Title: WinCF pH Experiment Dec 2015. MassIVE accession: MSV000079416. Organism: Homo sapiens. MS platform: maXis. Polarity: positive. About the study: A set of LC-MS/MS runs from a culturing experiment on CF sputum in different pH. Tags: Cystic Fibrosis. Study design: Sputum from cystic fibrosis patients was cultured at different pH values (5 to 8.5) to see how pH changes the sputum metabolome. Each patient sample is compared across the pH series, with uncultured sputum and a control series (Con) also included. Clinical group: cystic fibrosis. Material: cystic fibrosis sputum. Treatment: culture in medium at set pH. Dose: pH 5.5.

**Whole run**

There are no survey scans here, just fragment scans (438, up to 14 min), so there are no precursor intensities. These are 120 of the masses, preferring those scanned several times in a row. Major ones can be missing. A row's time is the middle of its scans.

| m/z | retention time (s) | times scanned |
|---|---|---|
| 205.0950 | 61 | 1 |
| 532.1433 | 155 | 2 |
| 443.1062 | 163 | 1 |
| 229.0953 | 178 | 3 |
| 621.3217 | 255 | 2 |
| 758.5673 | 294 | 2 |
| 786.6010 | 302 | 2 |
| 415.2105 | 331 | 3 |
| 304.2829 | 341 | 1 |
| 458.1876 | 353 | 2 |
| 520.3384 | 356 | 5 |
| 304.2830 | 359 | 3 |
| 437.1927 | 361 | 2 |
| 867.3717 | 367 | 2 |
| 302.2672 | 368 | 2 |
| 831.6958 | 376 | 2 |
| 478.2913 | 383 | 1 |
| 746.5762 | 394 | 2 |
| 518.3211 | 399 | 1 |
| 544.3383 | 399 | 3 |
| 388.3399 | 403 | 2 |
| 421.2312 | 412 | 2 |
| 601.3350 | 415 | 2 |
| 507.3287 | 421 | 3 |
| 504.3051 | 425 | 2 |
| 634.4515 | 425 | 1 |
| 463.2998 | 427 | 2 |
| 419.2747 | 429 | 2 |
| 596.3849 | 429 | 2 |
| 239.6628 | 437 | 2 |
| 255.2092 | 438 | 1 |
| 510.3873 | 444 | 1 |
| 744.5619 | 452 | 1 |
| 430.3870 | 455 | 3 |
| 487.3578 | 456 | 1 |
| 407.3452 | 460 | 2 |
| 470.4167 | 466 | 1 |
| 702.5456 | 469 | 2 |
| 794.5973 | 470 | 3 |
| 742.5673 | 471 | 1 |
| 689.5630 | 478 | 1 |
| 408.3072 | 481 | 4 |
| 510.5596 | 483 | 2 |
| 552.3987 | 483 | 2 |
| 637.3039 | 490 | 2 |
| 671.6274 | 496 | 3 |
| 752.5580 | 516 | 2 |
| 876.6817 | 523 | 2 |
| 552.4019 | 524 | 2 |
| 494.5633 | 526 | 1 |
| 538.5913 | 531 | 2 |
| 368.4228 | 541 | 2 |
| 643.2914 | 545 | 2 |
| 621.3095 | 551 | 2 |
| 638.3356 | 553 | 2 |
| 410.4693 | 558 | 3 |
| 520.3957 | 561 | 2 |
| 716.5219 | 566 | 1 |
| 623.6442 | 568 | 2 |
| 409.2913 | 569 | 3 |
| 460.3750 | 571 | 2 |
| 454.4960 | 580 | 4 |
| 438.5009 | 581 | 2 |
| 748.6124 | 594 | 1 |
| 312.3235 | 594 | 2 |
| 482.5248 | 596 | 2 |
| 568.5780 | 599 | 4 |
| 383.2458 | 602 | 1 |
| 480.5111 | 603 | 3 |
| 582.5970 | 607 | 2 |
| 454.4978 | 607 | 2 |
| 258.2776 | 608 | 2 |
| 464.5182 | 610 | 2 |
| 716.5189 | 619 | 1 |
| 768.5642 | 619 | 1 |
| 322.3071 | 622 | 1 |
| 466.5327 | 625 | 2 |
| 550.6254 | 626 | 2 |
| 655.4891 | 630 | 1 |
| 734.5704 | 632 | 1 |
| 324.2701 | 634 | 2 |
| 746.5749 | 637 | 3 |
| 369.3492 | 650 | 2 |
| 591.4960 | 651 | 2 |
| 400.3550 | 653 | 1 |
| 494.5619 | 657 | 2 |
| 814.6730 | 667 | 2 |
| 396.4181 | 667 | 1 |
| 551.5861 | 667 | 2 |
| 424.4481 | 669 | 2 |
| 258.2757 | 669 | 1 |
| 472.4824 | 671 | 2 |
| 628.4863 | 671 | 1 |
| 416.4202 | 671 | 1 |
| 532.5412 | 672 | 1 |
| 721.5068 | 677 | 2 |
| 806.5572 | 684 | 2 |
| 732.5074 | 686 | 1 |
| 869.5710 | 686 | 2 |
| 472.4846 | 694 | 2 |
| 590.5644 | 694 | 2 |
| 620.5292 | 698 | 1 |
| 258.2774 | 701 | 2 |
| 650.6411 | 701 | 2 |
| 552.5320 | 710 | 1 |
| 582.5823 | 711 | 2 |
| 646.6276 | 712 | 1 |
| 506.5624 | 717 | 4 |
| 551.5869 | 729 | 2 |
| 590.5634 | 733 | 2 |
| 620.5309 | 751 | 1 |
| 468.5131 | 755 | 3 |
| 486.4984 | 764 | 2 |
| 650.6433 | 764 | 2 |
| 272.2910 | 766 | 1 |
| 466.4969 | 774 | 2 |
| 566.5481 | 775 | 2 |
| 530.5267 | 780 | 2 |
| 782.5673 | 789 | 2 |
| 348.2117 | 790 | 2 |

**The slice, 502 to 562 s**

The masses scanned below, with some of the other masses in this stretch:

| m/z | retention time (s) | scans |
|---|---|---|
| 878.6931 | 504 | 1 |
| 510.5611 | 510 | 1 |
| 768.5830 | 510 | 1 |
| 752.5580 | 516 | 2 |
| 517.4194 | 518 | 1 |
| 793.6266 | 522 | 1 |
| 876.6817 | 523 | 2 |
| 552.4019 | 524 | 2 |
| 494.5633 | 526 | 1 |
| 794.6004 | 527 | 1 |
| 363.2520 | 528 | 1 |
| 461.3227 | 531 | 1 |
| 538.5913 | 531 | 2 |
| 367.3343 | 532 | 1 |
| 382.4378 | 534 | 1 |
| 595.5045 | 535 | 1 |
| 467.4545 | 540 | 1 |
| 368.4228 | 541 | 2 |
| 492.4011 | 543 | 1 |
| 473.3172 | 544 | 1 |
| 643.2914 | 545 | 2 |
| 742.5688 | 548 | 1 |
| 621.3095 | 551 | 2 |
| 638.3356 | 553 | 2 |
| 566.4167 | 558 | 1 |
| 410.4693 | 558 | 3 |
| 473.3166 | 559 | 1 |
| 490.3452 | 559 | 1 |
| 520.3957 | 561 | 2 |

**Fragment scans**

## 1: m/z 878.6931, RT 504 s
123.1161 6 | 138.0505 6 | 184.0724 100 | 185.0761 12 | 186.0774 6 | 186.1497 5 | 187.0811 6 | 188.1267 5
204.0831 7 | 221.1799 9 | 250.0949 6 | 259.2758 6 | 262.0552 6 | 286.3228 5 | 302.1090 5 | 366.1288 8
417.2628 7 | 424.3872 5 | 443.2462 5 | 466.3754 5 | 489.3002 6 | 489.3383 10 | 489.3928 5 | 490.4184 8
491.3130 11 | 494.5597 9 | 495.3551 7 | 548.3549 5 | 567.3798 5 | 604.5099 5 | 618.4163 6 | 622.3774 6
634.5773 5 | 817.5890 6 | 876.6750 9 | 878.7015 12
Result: Likely the lipid PC O-44:5 (C52H96NO7P, [M+H]+). (p = 0.75).
Peak assignments:
m/z 123.1161 C9H15+
m/z 188.1267 C9H18NO3+
m/z 489.3928 C31H53O4+
m/z 491.3130 C25H48O7P+
m/z 495.3551 C29H52O4P+
m/z 567.3798 C32H56O6P+
m/z 634.5773 C40H76NO4+
m/z 878.7015 C52H97NO7P+ (precursor)

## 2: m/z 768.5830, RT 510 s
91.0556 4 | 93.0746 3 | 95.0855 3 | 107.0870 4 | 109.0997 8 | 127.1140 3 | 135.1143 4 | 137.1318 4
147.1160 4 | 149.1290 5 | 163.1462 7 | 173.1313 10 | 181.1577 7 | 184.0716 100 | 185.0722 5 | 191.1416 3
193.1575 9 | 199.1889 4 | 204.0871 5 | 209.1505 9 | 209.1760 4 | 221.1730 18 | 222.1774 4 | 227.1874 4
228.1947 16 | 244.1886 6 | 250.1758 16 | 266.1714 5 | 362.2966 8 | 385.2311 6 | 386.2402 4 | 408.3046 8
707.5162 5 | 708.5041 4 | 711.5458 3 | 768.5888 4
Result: ether phosphatidylcholine; PC O-36:4; C44H82NO7P; [M+H]+.
Peak assignments:
m/z 109.0997 C8H13+
m/z 173.1313 C13H17+
m/z 181.1577 C12H21O+
m/z 193.1575 C13H21O+
m/z 221.1730 C11H25O4+
m/z 228.1947 C13H26NO2+
m/z 244.1886 C13H26NO3+
m/z 385.2311 C17H38O7P+
m/z 768.5888 C44H83NO7P+ (precursor)

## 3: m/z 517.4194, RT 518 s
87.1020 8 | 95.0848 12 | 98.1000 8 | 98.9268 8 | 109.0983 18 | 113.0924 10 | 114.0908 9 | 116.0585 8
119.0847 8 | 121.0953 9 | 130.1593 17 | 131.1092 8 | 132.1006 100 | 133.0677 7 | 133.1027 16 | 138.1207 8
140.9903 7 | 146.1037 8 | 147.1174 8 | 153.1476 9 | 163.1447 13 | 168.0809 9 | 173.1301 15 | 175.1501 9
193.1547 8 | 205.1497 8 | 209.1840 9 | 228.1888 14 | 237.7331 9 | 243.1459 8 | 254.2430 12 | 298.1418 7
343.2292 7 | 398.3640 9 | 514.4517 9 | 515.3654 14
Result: Fragments with one fitting formula: 147.1174 C11H15+, 130.1593 C8H20N+, 119.0847 C9H11+, 95.0848 C7H11+. No confident formula. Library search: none.

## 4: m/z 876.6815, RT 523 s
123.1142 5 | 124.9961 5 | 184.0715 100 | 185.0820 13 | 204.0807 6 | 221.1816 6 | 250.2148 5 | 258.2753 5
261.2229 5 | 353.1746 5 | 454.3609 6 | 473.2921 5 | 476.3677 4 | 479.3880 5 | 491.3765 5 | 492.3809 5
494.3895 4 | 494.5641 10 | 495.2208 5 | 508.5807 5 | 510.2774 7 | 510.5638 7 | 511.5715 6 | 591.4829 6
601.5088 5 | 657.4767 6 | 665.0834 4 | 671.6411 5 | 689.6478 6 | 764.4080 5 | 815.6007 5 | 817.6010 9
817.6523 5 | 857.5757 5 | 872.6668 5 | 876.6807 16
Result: A weak lead: PC O-44:6, C52H94NO7P, [M+H]+. (p = 0.65).
Peak assignments:
m/z 185.0820 C12H11NO+•
m/z 204.0807 C15H10N+
m/z 250.2148 C16H28NO+
m/z 353.1746 C22H25O4+
m/z 479.3880 C33H51O2+
m/z 492.3809 C26H55NO5P+
m/z 494.5641 C34H72N+
m/z 508.5807 C35H74N+
m/z 671.6411 C42H88O3P+
m/z 876.6807 C52H95NO7P+ (precursor)

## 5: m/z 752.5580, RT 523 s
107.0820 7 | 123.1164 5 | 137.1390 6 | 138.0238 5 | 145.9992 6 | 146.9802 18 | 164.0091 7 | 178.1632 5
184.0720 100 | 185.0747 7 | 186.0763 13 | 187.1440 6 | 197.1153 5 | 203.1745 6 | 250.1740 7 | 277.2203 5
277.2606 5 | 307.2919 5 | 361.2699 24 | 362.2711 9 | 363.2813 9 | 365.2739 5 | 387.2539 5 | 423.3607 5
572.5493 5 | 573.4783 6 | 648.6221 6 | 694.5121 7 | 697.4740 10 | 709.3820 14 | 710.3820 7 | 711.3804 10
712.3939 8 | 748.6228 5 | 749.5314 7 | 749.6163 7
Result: Tentative composition C43H79NO7P+.
Peak assignments:
m/z 123.1164 C9H15+
m/z 145.9992 C4H5NO3P+
m/z 164.0091 C4H7NO4P+
m/z 197.1153 C11H17O3+
m/z 361.2699 C23H37O3+
m/z 694.5121 C40H73NO6P+ loss of C3H6O

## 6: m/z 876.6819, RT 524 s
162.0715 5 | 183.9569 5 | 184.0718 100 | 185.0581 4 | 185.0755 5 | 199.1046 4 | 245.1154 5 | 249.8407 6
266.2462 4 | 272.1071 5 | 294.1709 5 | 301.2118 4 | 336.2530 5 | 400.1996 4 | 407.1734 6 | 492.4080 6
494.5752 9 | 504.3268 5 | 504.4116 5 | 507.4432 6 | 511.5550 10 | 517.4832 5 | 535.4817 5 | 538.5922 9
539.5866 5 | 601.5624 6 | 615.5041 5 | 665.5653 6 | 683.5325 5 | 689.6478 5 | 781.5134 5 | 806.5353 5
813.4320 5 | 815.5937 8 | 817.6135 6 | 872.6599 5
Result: A weak lead: PC O-44:6, C52H94NO7P, [M+H]+. (p = 0.58).
Peak assignments:
m/z 185.0581 C12H9O2+
m/z 266.2462 C17H32NO+
m/z 272.1071 C19H14NO+
m/z 294.1709 C16H24NO4+
m/z 336.2530 C20H34NO3+
m/z 407.1734 C25H28O3P+
m/z 538.5922 C36H76NO+
m/z 683.5325 C40H76O6P+

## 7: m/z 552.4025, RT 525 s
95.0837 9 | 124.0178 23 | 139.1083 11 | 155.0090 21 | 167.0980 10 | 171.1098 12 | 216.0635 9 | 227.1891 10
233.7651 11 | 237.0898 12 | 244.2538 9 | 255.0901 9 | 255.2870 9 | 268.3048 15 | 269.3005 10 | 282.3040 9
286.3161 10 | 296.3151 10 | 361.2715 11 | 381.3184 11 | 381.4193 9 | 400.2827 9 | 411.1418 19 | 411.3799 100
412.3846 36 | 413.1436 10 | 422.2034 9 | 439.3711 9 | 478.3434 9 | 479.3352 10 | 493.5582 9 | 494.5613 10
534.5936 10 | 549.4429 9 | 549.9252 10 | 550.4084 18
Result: Tentative composition C28H59NO7P+. A better scan would help confirm this.

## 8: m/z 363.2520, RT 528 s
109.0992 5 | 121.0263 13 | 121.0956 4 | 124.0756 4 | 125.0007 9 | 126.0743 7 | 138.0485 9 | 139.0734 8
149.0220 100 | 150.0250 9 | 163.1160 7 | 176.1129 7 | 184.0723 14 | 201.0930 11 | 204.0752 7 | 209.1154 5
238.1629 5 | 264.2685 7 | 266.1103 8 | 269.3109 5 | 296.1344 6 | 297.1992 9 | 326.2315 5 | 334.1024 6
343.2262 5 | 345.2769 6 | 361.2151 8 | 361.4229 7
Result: [M+H]+ of C22H34O4; probably Diheptyl phthalate, CCCCCCCOC(=O)c1ccccc1C(=O)OCCCCCCC or a near isomer. (p = 0.90).
Peak assignments:
m/z 149.0220 C8H5O3+
m/z 209.1154 C12H17O3+
Candidates for C22H34O4 [M+H]+, with the chance of each:
Diheptyl phthalate, CCCCCCCOC(=O)c1ccccc1C(=O)OCCCCCCC (10%)
2-tetradecoxycarbonylbenzoic acid, CCCCCCCCCCCCCCOC(=O)c1ccccc1C(=O)O (5%)
Hexyl octyl phthalate, CCCCCCCCOC(=O)c1ccccc1C(=O)OCCCCCC (5%)
2-O-nonyl 1-O-pentyl benzene-1,2-dicarboxylate, CCCCCCCCCOC(=O)c1ccccc1C(=O)OCCCCC (4%)
2-O-heptan-4-yl 1-O-heptyl benzene-1,2-dicarboxylate, CCCCCCCOC(=O)c1ccccc1C(=O)OC(CCC)CCC (4%)
none of these (72%)

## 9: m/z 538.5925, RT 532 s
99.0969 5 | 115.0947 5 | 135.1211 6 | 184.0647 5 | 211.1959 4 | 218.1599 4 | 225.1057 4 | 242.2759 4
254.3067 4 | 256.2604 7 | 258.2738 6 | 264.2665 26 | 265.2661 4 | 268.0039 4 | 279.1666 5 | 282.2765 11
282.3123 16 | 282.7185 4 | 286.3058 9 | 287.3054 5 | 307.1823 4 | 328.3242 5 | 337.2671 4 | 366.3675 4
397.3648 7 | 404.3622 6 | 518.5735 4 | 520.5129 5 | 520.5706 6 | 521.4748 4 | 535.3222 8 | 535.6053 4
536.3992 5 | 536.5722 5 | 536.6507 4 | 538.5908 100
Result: Tentative composition C36H76NO+. A better scan would help confirm this.

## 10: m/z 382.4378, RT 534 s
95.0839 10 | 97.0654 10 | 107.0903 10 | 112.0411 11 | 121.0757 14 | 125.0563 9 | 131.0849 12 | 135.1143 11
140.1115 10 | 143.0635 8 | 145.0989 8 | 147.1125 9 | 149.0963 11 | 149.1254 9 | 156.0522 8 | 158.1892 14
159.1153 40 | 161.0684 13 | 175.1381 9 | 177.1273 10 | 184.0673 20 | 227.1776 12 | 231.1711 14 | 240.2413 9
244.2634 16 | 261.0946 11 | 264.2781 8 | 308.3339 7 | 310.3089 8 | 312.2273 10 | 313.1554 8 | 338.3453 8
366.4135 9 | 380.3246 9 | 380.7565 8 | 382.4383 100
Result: Tentative composition C26H56N+.

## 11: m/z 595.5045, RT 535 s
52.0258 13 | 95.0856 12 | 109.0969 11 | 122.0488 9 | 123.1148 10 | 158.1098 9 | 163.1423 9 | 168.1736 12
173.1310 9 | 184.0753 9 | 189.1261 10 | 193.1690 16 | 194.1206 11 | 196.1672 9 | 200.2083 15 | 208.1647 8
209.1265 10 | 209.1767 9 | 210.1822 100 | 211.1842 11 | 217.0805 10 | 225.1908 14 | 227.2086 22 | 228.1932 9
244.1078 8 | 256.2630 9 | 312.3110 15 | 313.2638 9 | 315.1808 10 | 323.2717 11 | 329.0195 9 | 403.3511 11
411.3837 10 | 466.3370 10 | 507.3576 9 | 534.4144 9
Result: Fragments with one fitting formula: 168.1736 C11H22N+, 163.1423 C7H19N2O2+, 95.0856 C7H11+. No confident formula. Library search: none.

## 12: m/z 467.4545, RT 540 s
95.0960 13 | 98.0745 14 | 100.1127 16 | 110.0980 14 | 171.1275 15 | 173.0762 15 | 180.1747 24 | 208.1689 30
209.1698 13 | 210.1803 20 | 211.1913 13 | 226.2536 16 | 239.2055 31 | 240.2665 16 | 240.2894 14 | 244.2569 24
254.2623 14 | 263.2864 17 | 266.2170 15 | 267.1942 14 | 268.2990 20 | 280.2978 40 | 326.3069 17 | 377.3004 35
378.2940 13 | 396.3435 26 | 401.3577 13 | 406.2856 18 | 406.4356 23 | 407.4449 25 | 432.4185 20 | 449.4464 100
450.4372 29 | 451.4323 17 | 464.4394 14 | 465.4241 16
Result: Precursor loses H2O to 449.4464, H2O + NH3 to 432.4185. Fragments with one fitting formula: 100.1127 C6H14N+. No confident formula. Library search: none.

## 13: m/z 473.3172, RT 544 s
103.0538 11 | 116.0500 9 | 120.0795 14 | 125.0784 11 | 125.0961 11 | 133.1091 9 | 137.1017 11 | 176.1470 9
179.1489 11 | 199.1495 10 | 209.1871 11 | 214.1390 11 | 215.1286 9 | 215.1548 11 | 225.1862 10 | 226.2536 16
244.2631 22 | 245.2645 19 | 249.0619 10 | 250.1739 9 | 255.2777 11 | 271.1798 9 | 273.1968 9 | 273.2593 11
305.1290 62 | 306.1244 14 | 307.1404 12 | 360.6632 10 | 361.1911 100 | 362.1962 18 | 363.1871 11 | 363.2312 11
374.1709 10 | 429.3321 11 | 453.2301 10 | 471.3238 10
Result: Fragments with one fitting formula: 125.0961 C8H13O+, 116.0500 C8H6N+, 103.0538 C8H7+. No confident formula. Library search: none.

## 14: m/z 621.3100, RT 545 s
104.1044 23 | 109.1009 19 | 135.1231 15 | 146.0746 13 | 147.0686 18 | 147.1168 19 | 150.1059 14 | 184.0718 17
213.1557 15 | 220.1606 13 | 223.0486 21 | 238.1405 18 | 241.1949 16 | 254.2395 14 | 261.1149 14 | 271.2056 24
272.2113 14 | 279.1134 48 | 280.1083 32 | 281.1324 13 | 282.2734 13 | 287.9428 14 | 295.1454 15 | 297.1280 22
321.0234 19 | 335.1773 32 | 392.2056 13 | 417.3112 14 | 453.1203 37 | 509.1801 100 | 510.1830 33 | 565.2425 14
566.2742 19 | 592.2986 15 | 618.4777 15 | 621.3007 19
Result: Likely formula C33H50O7P2 ([M+H]+, ion C33H51O7P2+). A better scan would help confirm this. (p = 0.80).
Peak assignments:
m/z 109.1009 C8H13+
m/z 147.1168 C11H15+
m/z 223.0486 C4H17O6P2+
m/z 241.1949 C18H25+
m/z 271.2056 C19H27O+
m/z 272.2113 C19H28O+•
m/z 279.1134 C15H20O3P+
m/z 280.1083 C18H16O3+•
m/z 281.1324 C22H17+
m/z 297.1280 C22H17O+
m/z 453.1203 C21H27O7P2+
m/z 509.1801 C25H35O7P2+
m/z 565.2425 C29H43O7P2+ loss of C4H8
m/z 621.3007 C33H51O7P2+ (precursor)
Candidates for C33H50O7P2 [M+H]+, with the chance of each:
CC(C)(C)c1ccc(OP2OCC3(CO2)COP(=O)(Oc2ccc(C(C)(C)C)cc2C(C)(C)C)OC3)c(C(C)(C)C)c1 (32%)
none of these (68%)

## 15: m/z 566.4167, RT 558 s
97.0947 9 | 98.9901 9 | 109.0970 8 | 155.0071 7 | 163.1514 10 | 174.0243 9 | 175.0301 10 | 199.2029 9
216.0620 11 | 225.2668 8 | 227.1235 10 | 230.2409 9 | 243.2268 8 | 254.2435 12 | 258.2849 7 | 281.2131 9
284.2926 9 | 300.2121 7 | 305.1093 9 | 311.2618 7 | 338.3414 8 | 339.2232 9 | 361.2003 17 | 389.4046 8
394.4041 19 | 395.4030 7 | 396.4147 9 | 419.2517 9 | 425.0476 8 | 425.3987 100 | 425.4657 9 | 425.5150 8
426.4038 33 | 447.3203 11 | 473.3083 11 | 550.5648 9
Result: Lipid: LPE 24:0 (C29H60NO7P, [M+H]+).
Peak assignments:
m/z 216.0620 C5H15NO6P+
m/z 284.2926 C18H38NO+
m/z 338.3414 C22H44NO+
m/z 394.4041 C26H52NO+
m/z 425.3987 C27H53O3+
m/z 447.3203 C24H48O5P+

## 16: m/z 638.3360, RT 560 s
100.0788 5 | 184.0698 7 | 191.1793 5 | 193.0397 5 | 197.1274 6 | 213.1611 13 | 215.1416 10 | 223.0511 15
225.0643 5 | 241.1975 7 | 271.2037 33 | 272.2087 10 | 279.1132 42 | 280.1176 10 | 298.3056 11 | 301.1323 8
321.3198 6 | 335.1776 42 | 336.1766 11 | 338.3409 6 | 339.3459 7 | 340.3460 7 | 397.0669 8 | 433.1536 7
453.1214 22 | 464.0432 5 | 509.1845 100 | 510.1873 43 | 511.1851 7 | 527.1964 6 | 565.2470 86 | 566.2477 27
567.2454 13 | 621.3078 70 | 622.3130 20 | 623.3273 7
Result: This mass peaks at the same time as that of scan 14, and the two masses fit one molecule, C33H50O7P2, as [M+H]+ there and [M+NH4]+ here. So this ion is probably C33H54NO7P2+.
Peak assignments:
m/z 191.1793 C14H23+
m/z 215.1416 C15H19O+
m/z 223.0511 C11H12O3P+
m/z 271.2037 C19H27O+
m/z 279.1132 C15H20O3P+
m/z 338.3409 C22H44NO+
m/z 433.1536 C19H31O7P2+
m/z 453.1214 C21H27O7P2+
m/z 509.1845 C25H35O7P2+
m/z 565.2470 C29H43O7P2+ loss of C4H11N
m/z 567.2454 C28H43NO7P2+•
m/z 621.3078 C33H51O7P2+ loss of NH3
Candidates for C33H50O7P2 [M+NH4]+, with the chance of each:
CC(C)(C)c1ccc(OP2OCC3(CO2)COP(=O)(Oc2ccc(C(C)(C)C)cc2C(C)(C)C)OC3)c(C(C)(C)C)c1 (12%)
none of these (88%)

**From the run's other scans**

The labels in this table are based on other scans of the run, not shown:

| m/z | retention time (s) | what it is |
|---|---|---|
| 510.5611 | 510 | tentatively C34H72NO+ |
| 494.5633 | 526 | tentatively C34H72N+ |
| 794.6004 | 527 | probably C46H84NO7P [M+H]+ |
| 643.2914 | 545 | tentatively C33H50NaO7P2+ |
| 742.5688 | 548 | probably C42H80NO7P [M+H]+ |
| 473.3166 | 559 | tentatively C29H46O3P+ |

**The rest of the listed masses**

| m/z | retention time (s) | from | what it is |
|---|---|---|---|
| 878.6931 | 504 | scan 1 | likely PC O-44:5, C52H96NO7P [M+H]+ |
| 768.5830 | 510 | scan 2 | PC O-36:4, C44H82NO7P [M+H]+ |
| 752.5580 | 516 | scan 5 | tentatively C43H79NO7P+ |
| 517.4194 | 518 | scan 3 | unassigned |
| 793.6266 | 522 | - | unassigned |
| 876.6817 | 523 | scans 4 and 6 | tentatively PC O-44:6, C52H94NO7P [M+H]+ |
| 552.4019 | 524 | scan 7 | tentatively C28H59NO7P+ |
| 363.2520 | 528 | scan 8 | likely Diheptyl phthalate or an isomer, C22H34O4 [M+H]+, usually a lab contaminant |
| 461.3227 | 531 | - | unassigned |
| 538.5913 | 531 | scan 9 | tentatively C36H76NO+ |
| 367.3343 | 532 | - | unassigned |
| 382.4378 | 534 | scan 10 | tentatively C26H56N+ |
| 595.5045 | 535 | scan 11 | unassigned |
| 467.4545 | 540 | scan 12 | unassigned |
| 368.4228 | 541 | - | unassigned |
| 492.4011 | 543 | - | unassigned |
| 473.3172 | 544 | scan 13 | unassigned |
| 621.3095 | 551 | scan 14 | probably C33H50O7P2 [M+H]+ |
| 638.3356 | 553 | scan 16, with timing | probably [M+NH4]+ of the molecule that gives 621.3095 (C33H50O7P2) |
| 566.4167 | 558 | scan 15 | LPE 24:0, C29H60NO7P [M+H]+ |
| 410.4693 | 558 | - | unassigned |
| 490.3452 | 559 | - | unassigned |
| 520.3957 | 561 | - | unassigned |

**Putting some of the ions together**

- At 551 s, 2 masses probably come from one molecule, C33H50O7P2: 621.3095 [M+H]+ and 638.3356 [M+NH4]+.